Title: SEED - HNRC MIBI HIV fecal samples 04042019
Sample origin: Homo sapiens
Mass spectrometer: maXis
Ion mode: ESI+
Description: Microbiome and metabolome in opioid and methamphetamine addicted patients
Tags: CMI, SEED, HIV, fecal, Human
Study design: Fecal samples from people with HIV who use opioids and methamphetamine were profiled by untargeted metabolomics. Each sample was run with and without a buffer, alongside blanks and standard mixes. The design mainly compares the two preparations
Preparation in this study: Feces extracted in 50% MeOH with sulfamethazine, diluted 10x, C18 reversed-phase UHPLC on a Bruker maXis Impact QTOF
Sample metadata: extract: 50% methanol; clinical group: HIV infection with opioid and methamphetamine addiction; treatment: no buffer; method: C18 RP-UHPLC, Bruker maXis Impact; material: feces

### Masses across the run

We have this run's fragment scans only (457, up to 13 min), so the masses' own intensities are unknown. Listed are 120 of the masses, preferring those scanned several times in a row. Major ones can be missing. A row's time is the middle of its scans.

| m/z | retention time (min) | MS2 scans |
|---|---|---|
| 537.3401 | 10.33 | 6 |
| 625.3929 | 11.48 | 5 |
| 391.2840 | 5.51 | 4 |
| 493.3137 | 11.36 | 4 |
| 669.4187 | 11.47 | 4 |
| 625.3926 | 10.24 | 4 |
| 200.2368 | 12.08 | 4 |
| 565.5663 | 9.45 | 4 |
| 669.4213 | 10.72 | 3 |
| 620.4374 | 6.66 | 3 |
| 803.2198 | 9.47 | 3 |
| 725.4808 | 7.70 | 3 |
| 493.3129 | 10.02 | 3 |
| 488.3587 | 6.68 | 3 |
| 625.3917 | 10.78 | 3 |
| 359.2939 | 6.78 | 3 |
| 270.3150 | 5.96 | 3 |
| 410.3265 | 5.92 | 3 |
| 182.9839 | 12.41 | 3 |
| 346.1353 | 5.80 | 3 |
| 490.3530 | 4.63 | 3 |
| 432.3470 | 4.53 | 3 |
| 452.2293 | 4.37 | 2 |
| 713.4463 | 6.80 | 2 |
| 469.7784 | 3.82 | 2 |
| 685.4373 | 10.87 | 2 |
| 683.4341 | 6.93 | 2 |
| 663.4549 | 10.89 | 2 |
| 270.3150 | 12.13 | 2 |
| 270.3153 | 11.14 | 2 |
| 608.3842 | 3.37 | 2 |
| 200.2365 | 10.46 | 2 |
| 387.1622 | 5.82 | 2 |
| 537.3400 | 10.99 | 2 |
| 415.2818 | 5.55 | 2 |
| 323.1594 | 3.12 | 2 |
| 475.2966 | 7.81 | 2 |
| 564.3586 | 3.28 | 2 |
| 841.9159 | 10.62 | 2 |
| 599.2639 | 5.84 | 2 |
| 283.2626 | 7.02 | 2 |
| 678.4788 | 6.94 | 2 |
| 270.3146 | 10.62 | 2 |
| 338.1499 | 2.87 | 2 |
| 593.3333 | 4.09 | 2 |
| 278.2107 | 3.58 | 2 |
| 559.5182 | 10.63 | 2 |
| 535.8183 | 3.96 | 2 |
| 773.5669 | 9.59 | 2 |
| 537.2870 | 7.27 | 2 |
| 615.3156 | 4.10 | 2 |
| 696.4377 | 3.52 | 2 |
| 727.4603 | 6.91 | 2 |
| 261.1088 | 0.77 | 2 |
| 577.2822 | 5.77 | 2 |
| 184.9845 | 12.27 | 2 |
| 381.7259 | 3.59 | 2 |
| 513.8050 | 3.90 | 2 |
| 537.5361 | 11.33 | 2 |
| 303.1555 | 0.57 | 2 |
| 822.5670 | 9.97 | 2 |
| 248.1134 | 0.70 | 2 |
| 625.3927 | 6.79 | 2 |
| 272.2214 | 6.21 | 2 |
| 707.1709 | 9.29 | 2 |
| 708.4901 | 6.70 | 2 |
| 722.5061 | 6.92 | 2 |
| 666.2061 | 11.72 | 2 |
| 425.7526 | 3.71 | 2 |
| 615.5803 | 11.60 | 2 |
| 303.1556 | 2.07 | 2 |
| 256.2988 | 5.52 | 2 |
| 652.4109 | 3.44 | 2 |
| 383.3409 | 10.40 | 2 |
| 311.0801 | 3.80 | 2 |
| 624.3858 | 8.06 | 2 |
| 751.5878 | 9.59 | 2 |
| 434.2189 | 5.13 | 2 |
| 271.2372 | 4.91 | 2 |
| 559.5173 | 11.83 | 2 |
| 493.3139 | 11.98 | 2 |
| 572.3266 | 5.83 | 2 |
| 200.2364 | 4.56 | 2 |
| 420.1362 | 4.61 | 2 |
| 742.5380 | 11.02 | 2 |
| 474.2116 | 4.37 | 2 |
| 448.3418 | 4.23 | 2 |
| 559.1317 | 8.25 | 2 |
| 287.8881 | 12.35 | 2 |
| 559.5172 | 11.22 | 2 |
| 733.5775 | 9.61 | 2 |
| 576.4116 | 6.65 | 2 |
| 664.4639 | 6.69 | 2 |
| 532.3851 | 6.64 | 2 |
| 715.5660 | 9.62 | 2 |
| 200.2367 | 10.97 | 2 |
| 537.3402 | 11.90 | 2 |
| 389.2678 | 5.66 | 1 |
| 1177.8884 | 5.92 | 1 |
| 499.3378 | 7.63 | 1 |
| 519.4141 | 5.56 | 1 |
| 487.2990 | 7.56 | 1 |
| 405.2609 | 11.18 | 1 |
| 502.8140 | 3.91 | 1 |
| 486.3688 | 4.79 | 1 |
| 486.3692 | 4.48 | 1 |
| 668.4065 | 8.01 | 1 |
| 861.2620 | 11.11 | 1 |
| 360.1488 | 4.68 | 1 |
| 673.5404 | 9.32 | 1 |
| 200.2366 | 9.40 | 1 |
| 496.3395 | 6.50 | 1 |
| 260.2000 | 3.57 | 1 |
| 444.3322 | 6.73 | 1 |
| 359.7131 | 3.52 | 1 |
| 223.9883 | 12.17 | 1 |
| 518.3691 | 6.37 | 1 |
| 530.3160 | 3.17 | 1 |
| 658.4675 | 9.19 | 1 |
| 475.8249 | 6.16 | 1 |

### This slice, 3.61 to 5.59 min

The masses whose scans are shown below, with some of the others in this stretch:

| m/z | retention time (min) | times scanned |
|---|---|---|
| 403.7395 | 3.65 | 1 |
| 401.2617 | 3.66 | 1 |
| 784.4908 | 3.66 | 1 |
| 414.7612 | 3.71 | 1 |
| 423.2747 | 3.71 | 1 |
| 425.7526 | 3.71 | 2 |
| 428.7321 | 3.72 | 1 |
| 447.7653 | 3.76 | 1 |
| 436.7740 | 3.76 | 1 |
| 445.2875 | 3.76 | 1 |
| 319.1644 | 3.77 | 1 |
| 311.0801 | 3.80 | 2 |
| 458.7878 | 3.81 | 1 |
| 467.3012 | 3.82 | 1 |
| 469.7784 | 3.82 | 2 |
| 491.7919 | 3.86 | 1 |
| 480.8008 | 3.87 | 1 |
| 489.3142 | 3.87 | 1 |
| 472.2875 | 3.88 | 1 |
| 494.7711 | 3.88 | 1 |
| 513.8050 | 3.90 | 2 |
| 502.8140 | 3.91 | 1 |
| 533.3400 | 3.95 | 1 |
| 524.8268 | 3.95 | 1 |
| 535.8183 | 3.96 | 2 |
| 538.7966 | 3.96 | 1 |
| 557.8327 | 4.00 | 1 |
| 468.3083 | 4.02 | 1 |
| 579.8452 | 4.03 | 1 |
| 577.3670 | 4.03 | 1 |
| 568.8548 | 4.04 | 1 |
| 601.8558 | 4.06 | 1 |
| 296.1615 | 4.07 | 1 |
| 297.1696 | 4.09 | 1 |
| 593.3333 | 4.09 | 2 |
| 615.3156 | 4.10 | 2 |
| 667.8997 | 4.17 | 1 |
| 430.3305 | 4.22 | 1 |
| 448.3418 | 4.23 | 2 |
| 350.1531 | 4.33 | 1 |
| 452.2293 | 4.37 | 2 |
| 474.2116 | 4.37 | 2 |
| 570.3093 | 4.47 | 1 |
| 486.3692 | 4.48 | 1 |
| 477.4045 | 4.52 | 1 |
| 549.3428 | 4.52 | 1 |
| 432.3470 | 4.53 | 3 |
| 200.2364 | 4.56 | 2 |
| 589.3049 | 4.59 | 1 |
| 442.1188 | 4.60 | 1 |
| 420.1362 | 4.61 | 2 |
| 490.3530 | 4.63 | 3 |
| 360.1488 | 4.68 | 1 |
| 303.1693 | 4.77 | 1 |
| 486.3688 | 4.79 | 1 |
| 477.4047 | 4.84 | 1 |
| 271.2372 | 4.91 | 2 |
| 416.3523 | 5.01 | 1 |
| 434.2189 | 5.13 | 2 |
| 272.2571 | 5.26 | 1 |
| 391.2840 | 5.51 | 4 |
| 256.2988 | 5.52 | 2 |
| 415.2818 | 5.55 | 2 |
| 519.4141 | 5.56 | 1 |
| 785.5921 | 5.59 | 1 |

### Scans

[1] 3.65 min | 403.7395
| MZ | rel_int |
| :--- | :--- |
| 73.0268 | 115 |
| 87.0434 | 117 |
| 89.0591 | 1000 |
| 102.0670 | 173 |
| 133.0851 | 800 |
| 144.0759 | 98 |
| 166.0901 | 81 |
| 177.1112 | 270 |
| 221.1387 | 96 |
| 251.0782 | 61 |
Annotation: By mass alone: 144.0759 C5H10N3O2+, 133.0851 C6H13O3+, 89.0591 C4H9O2+, 87.0434 C4H7O2+. Often a marker: 133.0851 (polyethylene glycol unit), 89.0591 (polyethylene glycol unit); isomers are possible. No confident formula. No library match.

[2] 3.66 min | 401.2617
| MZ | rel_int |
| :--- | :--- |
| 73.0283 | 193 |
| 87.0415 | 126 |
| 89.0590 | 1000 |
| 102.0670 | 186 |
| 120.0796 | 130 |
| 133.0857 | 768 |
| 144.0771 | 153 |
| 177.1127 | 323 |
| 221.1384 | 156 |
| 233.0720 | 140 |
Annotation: By mass alone: 133.0857 C6H13O3+, 120.0796 C8H10N+, 89.0590 C4H9O2+, 73.0283 C3H5O2+. Often a marker: 133.0857 (polyethylene glycol unit), 89.0590 (polyethylene glycol unit); isomers are possible. No confident formula. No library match.

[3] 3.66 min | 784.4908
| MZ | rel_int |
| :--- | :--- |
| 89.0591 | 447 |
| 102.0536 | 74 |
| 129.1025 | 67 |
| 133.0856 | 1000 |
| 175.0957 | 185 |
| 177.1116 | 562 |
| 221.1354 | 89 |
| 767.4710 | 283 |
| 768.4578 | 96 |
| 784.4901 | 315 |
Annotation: [M+NH4]+ of C34H70O18, probably HO-PEG17-OH, OCCOCCOCCOCCOCCOCCOCCOCCOCCOCCOCCOCCOCCOCCOCCOCCOCCO. Estimated probability 0.78. Class: Organooxygen compounds.
Chance of each structure for C34H70O18 [M+NH4]+:
HO-PEG17-OH, OCCOCCOCCOCCOCCOCCOCCOCCOCCOCCOCCOCCOCCOCCOCCOCCOCCO (0.78)
other (0.22)
Peak formulas, by exact mass:
89.0591 C4H9O2+ (piece *CCOCCO)
133.0856 C6H13O3+ (piece *CCOCCOCCO)
175.0957 C8H15O4+
177.1116 C8H17O4+ (piece *CCOCCOCCOCCO)
768.4578 C33H70NO18+ loss of CH4
784.4901 precursor

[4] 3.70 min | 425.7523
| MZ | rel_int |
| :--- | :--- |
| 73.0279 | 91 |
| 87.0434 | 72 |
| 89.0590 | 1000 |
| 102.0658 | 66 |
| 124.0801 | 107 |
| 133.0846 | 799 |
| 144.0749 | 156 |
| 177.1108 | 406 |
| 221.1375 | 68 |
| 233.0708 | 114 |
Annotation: By mass alone: 89.0590 C4H9O2+, 87.0434 C4H7O2+, 73.0279 C3H5O2+. Often a marker: 89.0590 (polyethylene glycol unit); isomers are possible. No confident formula. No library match.

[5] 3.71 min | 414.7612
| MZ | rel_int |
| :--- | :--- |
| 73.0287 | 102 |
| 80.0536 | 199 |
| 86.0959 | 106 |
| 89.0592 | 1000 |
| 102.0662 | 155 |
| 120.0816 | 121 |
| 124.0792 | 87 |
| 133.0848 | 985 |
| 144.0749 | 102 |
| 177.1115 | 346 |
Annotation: By mass alone: 89.0592 C4H9O2+, 86.0959 C5H12N+, 73.0287 C3H5O2+. Often a marker: 89.0592 (polyethylene glycol unit); isomers are possible. No confident formula. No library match.

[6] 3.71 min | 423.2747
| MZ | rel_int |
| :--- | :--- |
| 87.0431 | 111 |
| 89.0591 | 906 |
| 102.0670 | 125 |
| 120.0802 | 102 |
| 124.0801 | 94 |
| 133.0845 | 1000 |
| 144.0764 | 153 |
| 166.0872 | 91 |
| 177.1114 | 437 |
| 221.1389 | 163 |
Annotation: By mass alone: 120.0802 C8H10N+, 89.0591 C4H9O2+, 87.0431 C4H7O2+. Often a marker: 89.0591 (polyethylene glycol unit); isomers are possible. No confident formula. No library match.

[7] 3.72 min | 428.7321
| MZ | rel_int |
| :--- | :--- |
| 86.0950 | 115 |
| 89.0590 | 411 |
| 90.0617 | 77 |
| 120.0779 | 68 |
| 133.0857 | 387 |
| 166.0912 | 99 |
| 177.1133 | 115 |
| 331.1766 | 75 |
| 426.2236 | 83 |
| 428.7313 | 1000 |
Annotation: By mass alone: 133.0857 C6H13O3+, 89.0590 C4H9O2+. Often a marker: 133.0857 (polyethylene glycol unit), 89.0590 (polyethylene glycol unit); isomers are possible. No confident formula. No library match.

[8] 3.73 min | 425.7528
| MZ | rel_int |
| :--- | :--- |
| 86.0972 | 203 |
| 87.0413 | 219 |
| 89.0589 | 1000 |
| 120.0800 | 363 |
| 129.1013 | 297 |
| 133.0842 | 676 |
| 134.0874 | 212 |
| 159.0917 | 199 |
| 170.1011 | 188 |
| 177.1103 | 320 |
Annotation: By mass alone: 120.0800 C8H10N+, 89.0589 C4H9O2+. Often a marker: 120.0800 (phenylalanine immonium), 89.0589 (polyethylene glycol unit); isomers are possible. No confident formula. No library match.

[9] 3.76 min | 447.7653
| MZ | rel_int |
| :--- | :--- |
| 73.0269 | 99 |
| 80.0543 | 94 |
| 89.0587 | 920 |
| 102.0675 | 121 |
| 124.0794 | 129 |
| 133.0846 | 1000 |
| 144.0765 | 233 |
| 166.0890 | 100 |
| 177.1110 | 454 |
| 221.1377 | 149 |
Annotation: By mass alone: 89.0587 C4H9O2+. Often a marker: 89.0587 (polyethylene glycol unit); isomers are possible. No confident formula. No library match.

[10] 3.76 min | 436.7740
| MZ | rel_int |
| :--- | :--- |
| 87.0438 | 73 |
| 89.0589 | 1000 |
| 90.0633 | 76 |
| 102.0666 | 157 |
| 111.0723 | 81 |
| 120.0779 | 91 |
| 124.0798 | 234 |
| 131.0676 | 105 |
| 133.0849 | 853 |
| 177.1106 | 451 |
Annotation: By mass alone: 89.0589 C4H9O2+, 87.0438 C4H7O2+. Often a marker: 89.0589 (polyethylene glycol unit); isomers are possible. No confident formula. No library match.

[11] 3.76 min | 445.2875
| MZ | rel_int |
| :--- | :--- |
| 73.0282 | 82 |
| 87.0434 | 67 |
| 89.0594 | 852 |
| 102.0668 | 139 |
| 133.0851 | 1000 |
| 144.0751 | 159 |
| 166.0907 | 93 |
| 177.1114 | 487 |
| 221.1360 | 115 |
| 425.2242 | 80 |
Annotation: By mass alone: 144.0751 C5H10N3O2+, 89.0594 C4H9O2+, 87.0434 C4H7O2+, 73.0282 C3H5O2+. Often a marker: 89.0594 (polyethylene glycol unit); isomers are possible. No confident formula. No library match.

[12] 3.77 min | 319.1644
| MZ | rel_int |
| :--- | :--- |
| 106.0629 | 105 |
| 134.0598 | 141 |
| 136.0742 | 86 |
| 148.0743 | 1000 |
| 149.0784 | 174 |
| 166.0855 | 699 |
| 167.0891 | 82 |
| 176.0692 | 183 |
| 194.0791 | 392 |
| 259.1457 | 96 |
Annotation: Ion C17H23N2O4+, likely [M+H]+ of C17H22N2O4; structure open. Estimated probability 0.88.
Peak formulas, by exact mass:
134.0598 C8H8NO+
136.0742 C8H10NO+
148.0743 C9H10NO+
166.0855 C9H12NO2+
176.0692 C10H10NO2+
194.0791 C10H12NO3+

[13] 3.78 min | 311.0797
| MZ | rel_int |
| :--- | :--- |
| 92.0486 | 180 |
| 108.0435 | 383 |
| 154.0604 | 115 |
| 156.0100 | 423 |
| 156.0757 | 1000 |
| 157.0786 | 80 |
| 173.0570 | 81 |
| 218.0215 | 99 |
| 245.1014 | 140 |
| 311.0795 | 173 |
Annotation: [M+H]+ of C12H14N4O4S, probably Sulfadimethoxine, COc1cc(NS(=O)(=O)c2ccc(N)cc2)nc(OC)n1. Estimated probability 0.79. Class: Benzene and substituted derivatives.
Chance of each structure for C12H14N4O4S [M+H]+:
Sulfadimethoxine, COc1cc(NS(=O)(=O)c2ccc(N)cc2)nc(OC)n1 (0.79)
sulphamoprine, COc1cc(OC)nc(NS(=O)(=O)c2ccc(N)cc2)n1 (0.09)
Sulfadoxine, COc1ncnc(NS(=O)(=O)c2ccc(N)cc2)c1OC (0.05)
other (0.07)
Peak formulas, by exact mass:
92.0486 C6H6N+ (piece *c1ccc(N)cc1)
108.0435 C6H6NO+
154.0604 C6H8N3O2+ (piece *Nc1cc(OC)nc(OC)n1)
156.0100 C6H6NO2S+ (piece *S(=O)(=O)c1ccc(N)cc1)
156.0757 C6H10N3O2+ (piece *Nc1cc(OC)nc(OC)n1)
218.0215 C6H8N3O4S+ (piece *S(=O)(=O)Nc1cc(OC)nc(OC)n1)
245.1014 C12H13N4O2+ loss of H2O2S
311.0795 precursor

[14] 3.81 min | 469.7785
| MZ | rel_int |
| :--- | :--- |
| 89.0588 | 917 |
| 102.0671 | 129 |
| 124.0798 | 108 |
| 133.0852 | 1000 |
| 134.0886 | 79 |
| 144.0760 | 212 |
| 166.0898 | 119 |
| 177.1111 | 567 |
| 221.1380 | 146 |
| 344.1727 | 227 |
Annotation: By mass alone: 144.0760 C5H10N3O2+, 133.0852 C6H13O3+, 89.0588 C4H9O2+. Often a marker: 133.0852 (polyethylene glycol unit), 89.0588 (polyethylene glycol unit); isomers are possible. No confident formula. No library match.

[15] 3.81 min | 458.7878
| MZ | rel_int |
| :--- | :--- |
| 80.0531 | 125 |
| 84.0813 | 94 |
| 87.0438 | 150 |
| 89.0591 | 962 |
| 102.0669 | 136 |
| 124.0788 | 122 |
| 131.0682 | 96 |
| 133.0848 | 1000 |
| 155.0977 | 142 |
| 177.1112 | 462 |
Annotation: By mass alone: 89.0591 C4H9O2+, 87.0438 C4H7O2+. Often a marker: 89.0591 (polyethylene glycol unit); isomers are possible. No confident formula. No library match.

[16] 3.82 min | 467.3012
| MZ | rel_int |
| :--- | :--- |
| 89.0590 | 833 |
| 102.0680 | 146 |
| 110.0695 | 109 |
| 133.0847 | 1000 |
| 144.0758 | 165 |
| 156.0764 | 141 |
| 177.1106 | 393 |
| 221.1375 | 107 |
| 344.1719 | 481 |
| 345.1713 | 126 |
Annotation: By mass alone: 144.0758 C5H10N3O2+, 89.0590 C4H9O2+. Often a marker: 89.0590 (polyethylene glycol unit); isomers are possible. No confident formula. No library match.

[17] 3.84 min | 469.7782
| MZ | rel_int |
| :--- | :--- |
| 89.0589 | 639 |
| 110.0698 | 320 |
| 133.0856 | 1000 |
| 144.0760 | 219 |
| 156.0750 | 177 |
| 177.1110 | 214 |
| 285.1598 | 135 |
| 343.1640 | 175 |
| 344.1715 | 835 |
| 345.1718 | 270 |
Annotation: By mass alone: 133.0856 C6H13O3+, 110.0698 C5H8N3+, 89.0589 C4H9O2+. Often a marker: 133.0856 (polyethylene glycol unit), 110.0698 (histidine immonium), 89.0589 (polyethylene glycol unit); isomers are possible. No confident formula. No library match.

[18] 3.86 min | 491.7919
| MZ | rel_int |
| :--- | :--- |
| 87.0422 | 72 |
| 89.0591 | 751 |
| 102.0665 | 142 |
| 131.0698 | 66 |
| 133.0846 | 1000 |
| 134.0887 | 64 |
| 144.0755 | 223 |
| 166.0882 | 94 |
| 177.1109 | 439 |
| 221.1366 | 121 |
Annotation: By mass alone: 144.0755 C5H10N3O2+, 131.0698 C6H11O3+, 89.0591 C4H9O2+. Often a marker: 89.0591 (polyethylene glycol unit); isomers are possible. No confident formula. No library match.

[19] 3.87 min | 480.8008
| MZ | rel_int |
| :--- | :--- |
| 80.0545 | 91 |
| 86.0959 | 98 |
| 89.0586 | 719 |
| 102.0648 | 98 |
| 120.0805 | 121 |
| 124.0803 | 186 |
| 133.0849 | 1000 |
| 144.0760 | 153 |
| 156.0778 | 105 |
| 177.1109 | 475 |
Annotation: By mass alone: 144.0760 C5H10N3O2+, 120.0805 C8H10N+, 102.0648 C3H8N3O+, 89.0586 C4H9O2+, 86.0959 C5H12N+. Often a marker: 89.0586 (polyethylene glycol unit); isomers are possible. No confident formula. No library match.

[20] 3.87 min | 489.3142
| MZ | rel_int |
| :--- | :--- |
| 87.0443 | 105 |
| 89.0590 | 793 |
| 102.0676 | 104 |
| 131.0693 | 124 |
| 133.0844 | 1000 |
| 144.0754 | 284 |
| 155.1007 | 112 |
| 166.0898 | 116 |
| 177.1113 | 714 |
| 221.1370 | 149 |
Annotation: By mass alone: 144.0754 C5H10N3O2+, 89.0590 C4H9O2+, 87.0443 C4H7O2+. Often a marker: 89.0590 (polyethylene glycol unit); isomers are possible. No confident formula. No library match.

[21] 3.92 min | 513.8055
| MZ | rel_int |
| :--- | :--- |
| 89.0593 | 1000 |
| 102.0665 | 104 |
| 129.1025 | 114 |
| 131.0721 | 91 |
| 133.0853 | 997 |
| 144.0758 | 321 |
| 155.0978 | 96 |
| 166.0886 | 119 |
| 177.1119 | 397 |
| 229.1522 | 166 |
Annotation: By mass alone: 144.0758 C5H10N3O2+, 133.0853 C6H13O3+, 89.0593 C4H9O2+. Often a marker: 133.0853 (polyethylene glycol unit), 89.0593 (polyethylene glycol unit); isomers are possible. No confident formula. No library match.

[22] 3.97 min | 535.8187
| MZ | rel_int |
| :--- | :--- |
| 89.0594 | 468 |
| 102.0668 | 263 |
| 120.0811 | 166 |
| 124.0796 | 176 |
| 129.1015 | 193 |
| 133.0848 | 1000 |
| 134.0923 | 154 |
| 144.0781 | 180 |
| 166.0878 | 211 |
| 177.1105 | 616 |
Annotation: By mass alone: 129.1015 C6H13N2O+, 89.0594 C4H9O2+. Often a marker: 89.0594 (polyethylene glycol unit); isomers are possible. No confident formula. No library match.

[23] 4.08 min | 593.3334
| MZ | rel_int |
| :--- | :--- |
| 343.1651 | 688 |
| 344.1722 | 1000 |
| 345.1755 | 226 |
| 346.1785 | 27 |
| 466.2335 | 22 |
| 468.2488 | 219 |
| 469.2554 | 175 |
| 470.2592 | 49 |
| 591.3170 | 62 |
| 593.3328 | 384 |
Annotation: Ion C33H45N4O6+, likely [M+H]+ of C33H44N4O6; structure open. Estimated probability 0.88. Class: Tetrapyrroles and derivatives.
Chance of each structure for C33H44N4O6 [M+H]+:
CCC1=C(C)C(=O)NC1CC1=NC(=Cc2[nH]c(CC3NC(=O)C(CC)C3C)c(C)c2CCC(=O)O)C(CCC(=O)O)=C1C (in silico) (0.12)
CCC=C(C)C(Cc1[nH]c(C=C2N=C(CC3NC(=O)C(C)=C3CC)C(C)=C2CCC(=O)O)c(CCC(=O)O)c1C)NC=O (0.04)
other (0.84)
Peak formulas, by exact mass:
343.1651 C22H21N3O+•
344.1722 C22H22N3O+
469.2554 C28H37O6+
593.3328 precursor

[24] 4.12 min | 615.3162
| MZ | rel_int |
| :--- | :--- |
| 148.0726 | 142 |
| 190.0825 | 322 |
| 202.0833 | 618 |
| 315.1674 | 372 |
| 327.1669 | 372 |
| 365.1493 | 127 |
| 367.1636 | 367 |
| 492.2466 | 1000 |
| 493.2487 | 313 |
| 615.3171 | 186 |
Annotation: Comes out with scan 23, and together they fit one molecule, C33H44N4O6, as [M+H]+ there and [M+Na]+ here. [M+Na]+ of C33H44N4O6; best candidate, uncertain: Urobilinogen, CCC1=C(C)C(Cc2[nH]c(Cc3[nH]c(CC4NC(=O)C(C)=C4CC)c(C)c3CCC(=O)O)c(CCC(=O)O)c2C)NC1=O. Estimated probability 0.52.
Chance of each structure for C33H44N4O6 [M+Na]+:
Urobilinogen, CCC1=C(C)C(Cc2[nH]c(Cc3[nH]c(CC4NC(=O)C(C)=C4CC)c(C)c3CCC(=O)O)c(CCC(=O)O)c2C)NC1=O (0.52)
CCC1=C(C)C(Cc2[nH]c(Cc3[nH]c(CC4NC(=O)C(CC)=C4C)c(C)c3CCC(=O)O)c(CCC(=O)O)c2C)NC1=O (0.07)
other (0.41)
Peak formulas, by exact mass:
148.0726 C7H11NNaO+
190.0825 C9H13NNaO2+
202.0833 C10H13NNaO2+
615.3171 precursor

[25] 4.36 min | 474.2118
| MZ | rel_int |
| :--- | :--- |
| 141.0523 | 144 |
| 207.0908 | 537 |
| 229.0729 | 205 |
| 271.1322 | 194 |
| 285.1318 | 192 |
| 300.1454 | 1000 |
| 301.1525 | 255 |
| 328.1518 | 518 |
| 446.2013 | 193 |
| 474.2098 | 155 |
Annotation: [M+Na]+ of C24H29N5O4, probably Valeryl-4-hydroxyvalsartan, CC(O)CCC(=O)N(Cc1ccc(-c2ccccc2-c2nn[nH]n2)cc1)C(C(=O)O)C(C)C. Estimated probability 0.71. Class: Carboxylic acids and derivatives.
Chance of each structure for C24H29N5O4 [M+Na]+:
Valeryl-4-hydroxyvalsartan, CC(O)CCC(=O)N(Cc1ccc(-c2ccccc2-c2nn[nH]n2)cc1)C(C(=O)O)C(C)C (0.71)
other (0.29)
Peak formulas, by exact mass:
207.0908 C14H11N2+
229.0729 C14H10N2Na+
271.1322 C17H19O3+
300.1454 C18H19N3Na+
301.1525 C17H21N2O3+
328.1518 C18H19N5Na+
474.2098 precursor

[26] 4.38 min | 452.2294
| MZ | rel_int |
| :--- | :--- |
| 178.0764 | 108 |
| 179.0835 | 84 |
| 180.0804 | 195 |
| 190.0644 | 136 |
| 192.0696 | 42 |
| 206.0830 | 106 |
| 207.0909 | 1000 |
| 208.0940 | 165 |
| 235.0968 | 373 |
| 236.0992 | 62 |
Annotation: Elutes with scan 25, and the two masses fit one molecule, C24H29N5O4, as [M+Na]+ there and [M+H]+ here. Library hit: Valeryl-4-hydroxyvalsartan; C24H29N5O4; [M+H]+; n1n[nH]nc1-c1ccccc1-c1ccc(CN(C(=O)CCC(C)O)C(C(=O)O)C(C)C)cc1.
Peak formulas, by exact mass:
178.0764 C14H10+•
180.0804 C13H10N+
190.0644 C14H8N+
206.0830 C14H10N2+•
207.0909 C14H11N2+
235.0968 C14H11N4+ (piece *Cc1ccc(-c2ccccc2-c2nn[nH]n2)cc1)

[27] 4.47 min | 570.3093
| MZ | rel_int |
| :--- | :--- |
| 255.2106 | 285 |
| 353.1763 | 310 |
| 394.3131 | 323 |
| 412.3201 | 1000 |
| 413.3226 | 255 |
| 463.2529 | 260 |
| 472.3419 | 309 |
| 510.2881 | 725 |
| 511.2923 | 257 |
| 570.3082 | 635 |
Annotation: Ion C29H48NO8S+, likely [M+H]+ of C29H47NO8S; structure open. Estimated probability 0.93.
Peak formulas, by exact mass:
255.2106 C19H27+
353.1763 C19H29O4S+
463.2529 C25H37NO7+•
472.3419 C29H46NO4+ loss of H2O4S
510.2881 C27H44NO6S+ loss of C2H4O2
570.3082 precursor

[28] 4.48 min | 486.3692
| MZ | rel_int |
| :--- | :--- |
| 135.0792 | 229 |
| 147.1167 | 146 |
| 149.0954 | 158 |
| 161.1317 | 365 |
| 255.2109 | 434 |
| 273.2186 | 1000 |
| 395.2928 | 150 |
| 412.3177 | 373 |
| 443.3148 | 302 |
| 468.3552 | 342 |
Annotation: Precursor loses H2O to 468.3552. By mass alone: 161.1317 C12H17+, 149.0954 C10H13O+, 147.1167 C11H15+. No confident formula. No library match.

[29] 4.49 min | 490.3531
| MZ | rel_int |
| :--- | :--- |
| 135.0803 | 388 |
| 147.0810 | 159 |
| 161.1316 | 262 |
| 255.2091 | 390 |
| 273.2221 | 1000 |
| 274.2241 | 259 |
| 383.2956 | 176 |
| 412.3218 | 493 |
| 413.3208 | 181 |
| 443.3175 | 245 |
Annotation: The ion is C29H48NO5+. A better scan would help confirm this.

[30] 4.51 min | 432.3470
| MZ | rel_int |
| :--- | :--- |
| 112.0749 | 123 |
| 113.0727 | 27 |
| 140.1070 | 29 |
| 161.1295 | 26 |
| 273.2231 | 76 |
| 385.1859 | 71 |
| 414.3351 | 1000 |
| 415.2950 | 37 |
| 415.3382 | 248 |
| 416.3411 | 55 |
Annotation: The ion is C27H46NO3+. A better scan would help confirm this. Estimated probability 0.97.
Peak formulas, by exact mass:
112.0749 C6H10NO+
414.3351 C27H44NO2+ loss of H2O

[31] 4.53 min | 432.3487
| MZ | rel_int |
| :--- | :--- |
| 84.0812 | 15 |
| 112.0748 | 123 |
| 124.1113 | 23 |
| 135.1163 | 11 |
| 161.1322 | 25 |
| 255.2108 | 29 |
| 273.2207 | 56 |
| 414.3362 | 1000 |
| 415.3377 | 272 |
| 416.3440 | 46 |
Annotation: [M+H]+ of C27H45NO3; a weak lead is CC1CNC2C(C)C3C(CC4C5CCC6CC(O)CCC6(C)C5CCC43C)OC2(O)C1 or something close to it. Estimated probability 0.51. Class: Steroids and steroid derivatives.
Chance of each structure for C27H45NO3 [M+H]+:
CC1CNC2C(C)C3C(CC4C5CCC6CC(O)CCC6(C)C5CCC43C)OC2(O)C1 (0.35)
CC1CNC2(CC1O)OC1CC3C4CCC5CC(O)CCC5(C)C4CCC3(C)C1C2C (0.06)
Peimine, CC1CCC2N(C1)CC1C3CC4C(CC(O)C5CC(O)CCC54C)C3CCC1C2(C)O (0.03)
other (0.56)
Peak formulas, by exact mass:
112.0748 C6H10NO+
273.2207 C19H29O+
414.3362 C27H44NO2+ loss of H2O

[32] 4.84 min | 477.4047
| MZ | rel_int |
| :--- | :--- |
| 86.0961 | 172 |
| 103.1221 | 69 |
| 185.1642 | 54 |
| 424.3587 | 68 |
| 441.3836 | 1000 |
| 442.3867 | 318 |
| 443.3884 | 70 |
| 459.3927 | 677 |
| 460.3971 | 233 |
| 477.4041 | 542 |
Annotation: Ion C29H53N2O3+, likely [M+H]+ of C29H52N2O3; structure open. Estimated probability 0.97. Class: Steroids and steroid derivatives.
Chance of each structure for C29H52N2O3 [M+H]+:
CC(CCC(=O)NCCCCCN)C1CCC2C3CCC4CC(O)CCC4(C)C3CC(O)C12C (in silico) (0.11)
other (0.89)
Peak formulas, by exact mass:
86.0961 C5H12N+
103.1221 C5H15N2+
185.1642 C10H21N2O+
441.3836 C29H49N2O+ loss of 2 H2O
459.3927 C29H51N2O2+ loss of H2O
477.4041 precursor

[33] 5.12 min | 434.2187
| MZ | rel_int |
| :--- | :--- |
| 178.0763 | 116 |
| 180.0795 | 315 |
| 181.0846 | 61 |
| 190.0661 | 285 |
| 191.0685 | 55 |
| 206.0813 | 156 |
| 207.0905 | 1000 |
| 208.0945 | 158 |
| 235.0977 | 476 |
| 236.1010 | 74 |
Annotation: The ion is C24H28N5O3+. Estimated probability 0.95.
Peak formulas, by exact mass:
178.0763 C14H10+•
180.0795 C13H10N+
207.0905 C14H11N2+
235.0977 C16H13NO+•

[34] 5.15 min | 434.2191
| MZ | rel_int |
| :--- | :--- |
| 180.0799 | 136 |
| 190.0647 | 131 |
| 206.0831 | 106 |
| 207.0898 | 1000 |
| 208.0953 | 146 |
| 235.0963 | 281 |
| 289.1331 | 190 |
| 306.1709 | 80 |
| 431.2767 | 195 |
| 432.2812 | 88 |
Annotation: The ion is C24H28N5O3+. Estimated probability 0.95.
Peak formulas, by exact mass:
180.0799 C13H10N+
190.0647 C14H8N+
206.0831 C14H10N2+•
207.0898 C14H11N2+
235.0963 C14H11N4+
289.1331 C19H17N2O+

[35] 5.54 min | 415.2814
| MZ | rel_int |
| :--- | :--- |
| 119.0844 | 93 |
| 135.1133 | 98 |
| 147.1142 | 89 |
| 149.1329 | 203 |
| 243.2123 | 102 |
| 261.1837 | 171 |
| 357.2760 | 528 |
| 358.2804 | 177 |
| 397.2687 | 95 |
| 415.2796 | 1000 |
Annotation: Ion C24H40NaO4+, likely [M+Na]+ of C24H40O4; structure open. Estimated probability 0.94. Class: Steroids and steroid derivatives.
Chance of each structure for C24H40O4 [M+Na]+:
Deoxycholic acid, CC(CCC(=O)O)C1CCC2C3CCC4CC(O)CCC4(C)C3CC(O)C12C (0.19)
Isodeoxycholic acid, CC(CCC(=O)O)C1CCC2C3C(O)CC4CCCCC4(C)C3CC(O)C12C (0.09)
CC(CCC(=O)O)C1CCC2C3CCC4CC(O)CCC4(C)C3C(O)CC12C (0.06)
CC(CCC(=O)O)C1CC(O)C2C3CCC4CC(O)CCC4(C)C3CCC12C (0.04)
1beta,3alpha-Dihydroxy-5beta-cholan-24-oic Acid, CC(CCC(=O)O)C1CCC2C3CCC4CC(O)CC(O)C4(C)C3CCC12C (0.03)
other (0.59)
Peak formulas, by exact mass:
119.0844 C9H11+
261.1837 C17H25O2+
397.2687 C24H38NaO3+ loss of H2O
415.2796 precursor

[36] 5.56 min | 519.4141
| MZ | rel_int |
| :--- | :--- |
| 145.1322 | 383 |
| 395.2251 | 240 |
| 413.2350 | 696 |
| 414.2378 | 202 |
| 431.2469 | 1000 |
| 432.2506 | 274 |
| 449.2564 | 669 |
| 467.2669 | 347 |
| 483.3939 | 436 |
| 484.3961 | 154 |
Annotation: Best ion formula, uncertain: C31H55N2O4+. A better scan would help confirm this. Some main peaks are unassigned, so the spectrum may be mixed.

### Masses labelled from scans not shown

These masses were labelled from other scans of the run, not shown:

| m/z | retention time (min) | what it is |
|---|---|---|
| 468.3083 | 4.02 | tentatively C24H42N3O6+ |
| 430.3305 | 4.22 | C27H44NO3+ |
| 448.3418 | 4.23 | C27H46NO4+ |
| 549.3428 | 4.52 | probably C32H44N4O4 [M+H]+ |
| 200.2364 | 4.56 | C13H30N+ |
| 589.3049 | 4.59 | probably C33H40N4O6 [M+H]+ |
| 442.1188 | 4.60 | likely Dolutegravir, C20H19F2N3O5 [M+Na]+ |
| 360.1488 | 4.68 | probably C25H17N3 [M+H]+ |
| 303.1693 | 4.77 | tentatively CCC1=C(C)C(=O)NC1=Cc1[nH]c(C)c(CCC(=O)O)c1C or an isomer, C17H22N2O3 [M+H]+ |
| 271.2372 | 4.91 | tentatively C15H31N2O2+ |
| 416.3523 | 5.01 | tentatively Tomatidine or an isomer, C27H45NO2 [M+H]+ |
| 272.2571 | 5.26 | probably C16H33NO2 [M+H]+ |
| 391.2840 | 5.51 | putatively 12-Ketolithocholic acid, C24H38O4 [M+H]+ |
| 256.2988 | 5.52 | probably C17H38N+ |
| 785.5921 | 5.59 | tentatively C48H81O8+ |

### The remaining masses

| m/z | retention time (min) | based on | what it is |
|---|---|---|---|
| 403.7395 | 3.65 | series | likely an ethoxylated polymer, one of a series 44.026 Da apart in neutral mass |
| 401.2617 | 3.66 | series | likely an ethoxylated polymer, one of a series 44.026 Da apart in neutral mass |
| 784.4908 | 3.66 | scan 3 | likely HO-PEG17-OH, C34H70O18 [M+NH4]+, usually a lab contaminant |
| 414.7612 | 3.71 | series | likely an ethoxylated polymer, one of a series 44.026 Da apart in neutral mass |
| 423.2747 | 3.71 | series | likely an ethoxylated polymer, one of a series 44.026 Da apart in neutral mass |
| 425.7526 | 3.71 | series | likely an ethoxylated polymer, one of a series 44.026 Da apart in neutral mass |
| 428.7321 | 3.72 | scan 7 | unknown |
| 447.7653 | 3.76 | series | likely an ethoxylated polymer, one of a series 44.026 Da apart in neutral mass |
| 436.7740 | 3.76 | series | likely an ethoxylated polymer, one of a series 44.026 Da apart in neutral mass |
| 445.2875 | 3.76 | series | likely an ethoxylated polymer, one of a series 44.026 Da apart in neutral mass |
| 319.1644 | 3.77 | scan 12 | probably C17H22N2O4 [M+H]+ |
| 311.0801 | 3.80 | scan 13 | likely Sulfadimethoxine, C12H14N4O4S [M+H]+, often an added standard |
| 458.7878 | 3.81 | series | likely an ethoxylated polymer, one of a series 44.026 Da apart in neutral mass |
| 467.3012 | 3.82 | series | likely an ethoxylated polymer, one of a series 44.026 Da apart in neutral mass |
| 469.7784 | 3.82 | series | likely an ethoxylated polymer, one of a series 44.026 Da apart in neutral mass |
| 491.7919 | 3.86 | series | likely an ethoxylated polymer, one of a series 44.026 Da apart in neutral mass |
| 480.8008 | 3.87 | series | likely an ethoxylated polymer, one of a series 44.026 Da apart in neutral mass |
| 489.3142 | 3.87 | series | likely an ethoxylated polymer, one of a series 44.026 Da apart in neutral mass |
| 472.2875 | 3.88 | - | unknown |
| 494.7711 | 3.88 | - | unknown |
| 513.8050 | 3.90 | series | likely an ethoxylated polymer, one of a series 44.026 Da apart in neutral mass |
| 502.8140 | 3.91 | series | likely an ethoxylated polymer, one of a series 44.026 Da apart in neutral mass |
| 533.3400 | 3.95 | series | likely an ethoxylated polymer, one of a series 44.026 Da apart in neutral mass |
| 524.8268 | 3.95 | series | likely an ethoxylated polymer, one of a series 44.026 Da apart in neutral mass |
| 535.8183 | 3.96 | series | likely an ethoxylated polymer, one of a series 44.026 Da apart in neutral mass |
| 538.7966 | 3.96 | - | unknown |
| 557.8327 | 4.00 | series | likely an ethoxylated polymer, one of a series 44.026 Da apart in neutral mass |
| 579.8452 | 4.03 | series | likely an ethoxylated polymer, one of a series 44.026 Da apart in neutral mass |
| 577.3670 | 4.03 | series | likely an ethoxylated polymer, one of a series 44.026 Da apart in neutral mass |
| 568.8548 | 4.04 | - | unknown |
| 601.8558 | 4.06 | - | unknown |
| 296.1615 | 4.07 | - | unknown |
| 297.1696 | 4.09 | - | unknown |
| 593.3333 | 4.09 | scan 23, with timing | probably [M+H]+ of the molecule that gives 615.3156 (tentatively Urobilinogen) |
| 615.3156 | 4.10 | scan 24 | tentatively Urobilinogen, C33H44N4O6 [M+Na]+ |
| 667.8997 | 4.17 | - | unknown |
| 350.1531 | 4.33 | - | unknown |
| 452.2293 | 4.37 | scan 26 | putatively Valeryl-4-hydroxyvalsartan, C24H29N5O4 [M+H]+ |
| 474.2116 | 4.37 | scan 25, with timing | probably [M+Na]+ of the molecule that gives 452.2293 (putatively Valeryl-4-hydroxyvalsartan) |
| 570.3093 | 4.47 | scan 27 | probably C29H47NO8S [M+H]+ |
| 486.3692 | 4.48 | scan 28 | unknown |
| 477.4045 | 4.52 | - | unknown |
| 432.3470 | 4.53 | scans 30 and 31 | tentatively CC1CNC2C(C)C3C(CC4C5CCC6CC(O)CCC6(C)C5CCC43C)OC2(O)C1 or an isomer, C27H45NO3 [M+H]+ |
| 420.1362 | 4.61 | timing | probably [M+H]+ of the molecule that gives 442.1188 (likely Dolutegravir) |
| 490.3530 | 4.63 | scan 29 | probably C29H48NO5+ |
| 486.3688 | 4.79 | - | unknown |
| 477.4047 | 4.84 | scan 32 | probably C29H52N2O3 [M+H]+ |
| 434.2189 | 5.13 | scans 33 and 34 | C24H28N5O3+ |
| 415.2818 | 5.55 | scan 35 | probably C24H40O4 [M+Na]+ |
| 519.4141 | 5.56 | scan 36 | tentatively C31H55N2O4+ (the spectrum may be mixed) |

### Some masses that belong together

- At 4.10 min, 2 masses probably come from one molecule, tentatively Urobilinogen (C33H44N4O6): 615.3156 [M+Na]+ and 593.3333 [M+H]+.
- At 4.37 min, 2 masses probably come from one molecule, putatively Valeryl-4-hydroxyvalsartan (C24H29N5O4): 452.2293 [M+H]+ and 474.2116 [M+Na]+.
- At 4.60 min, 2 masses probably come from one molecule, likely Dolutegravir (C20H19F2N3O5): 442.1188 [M+Na]+ and 420.1362 [M+H]+.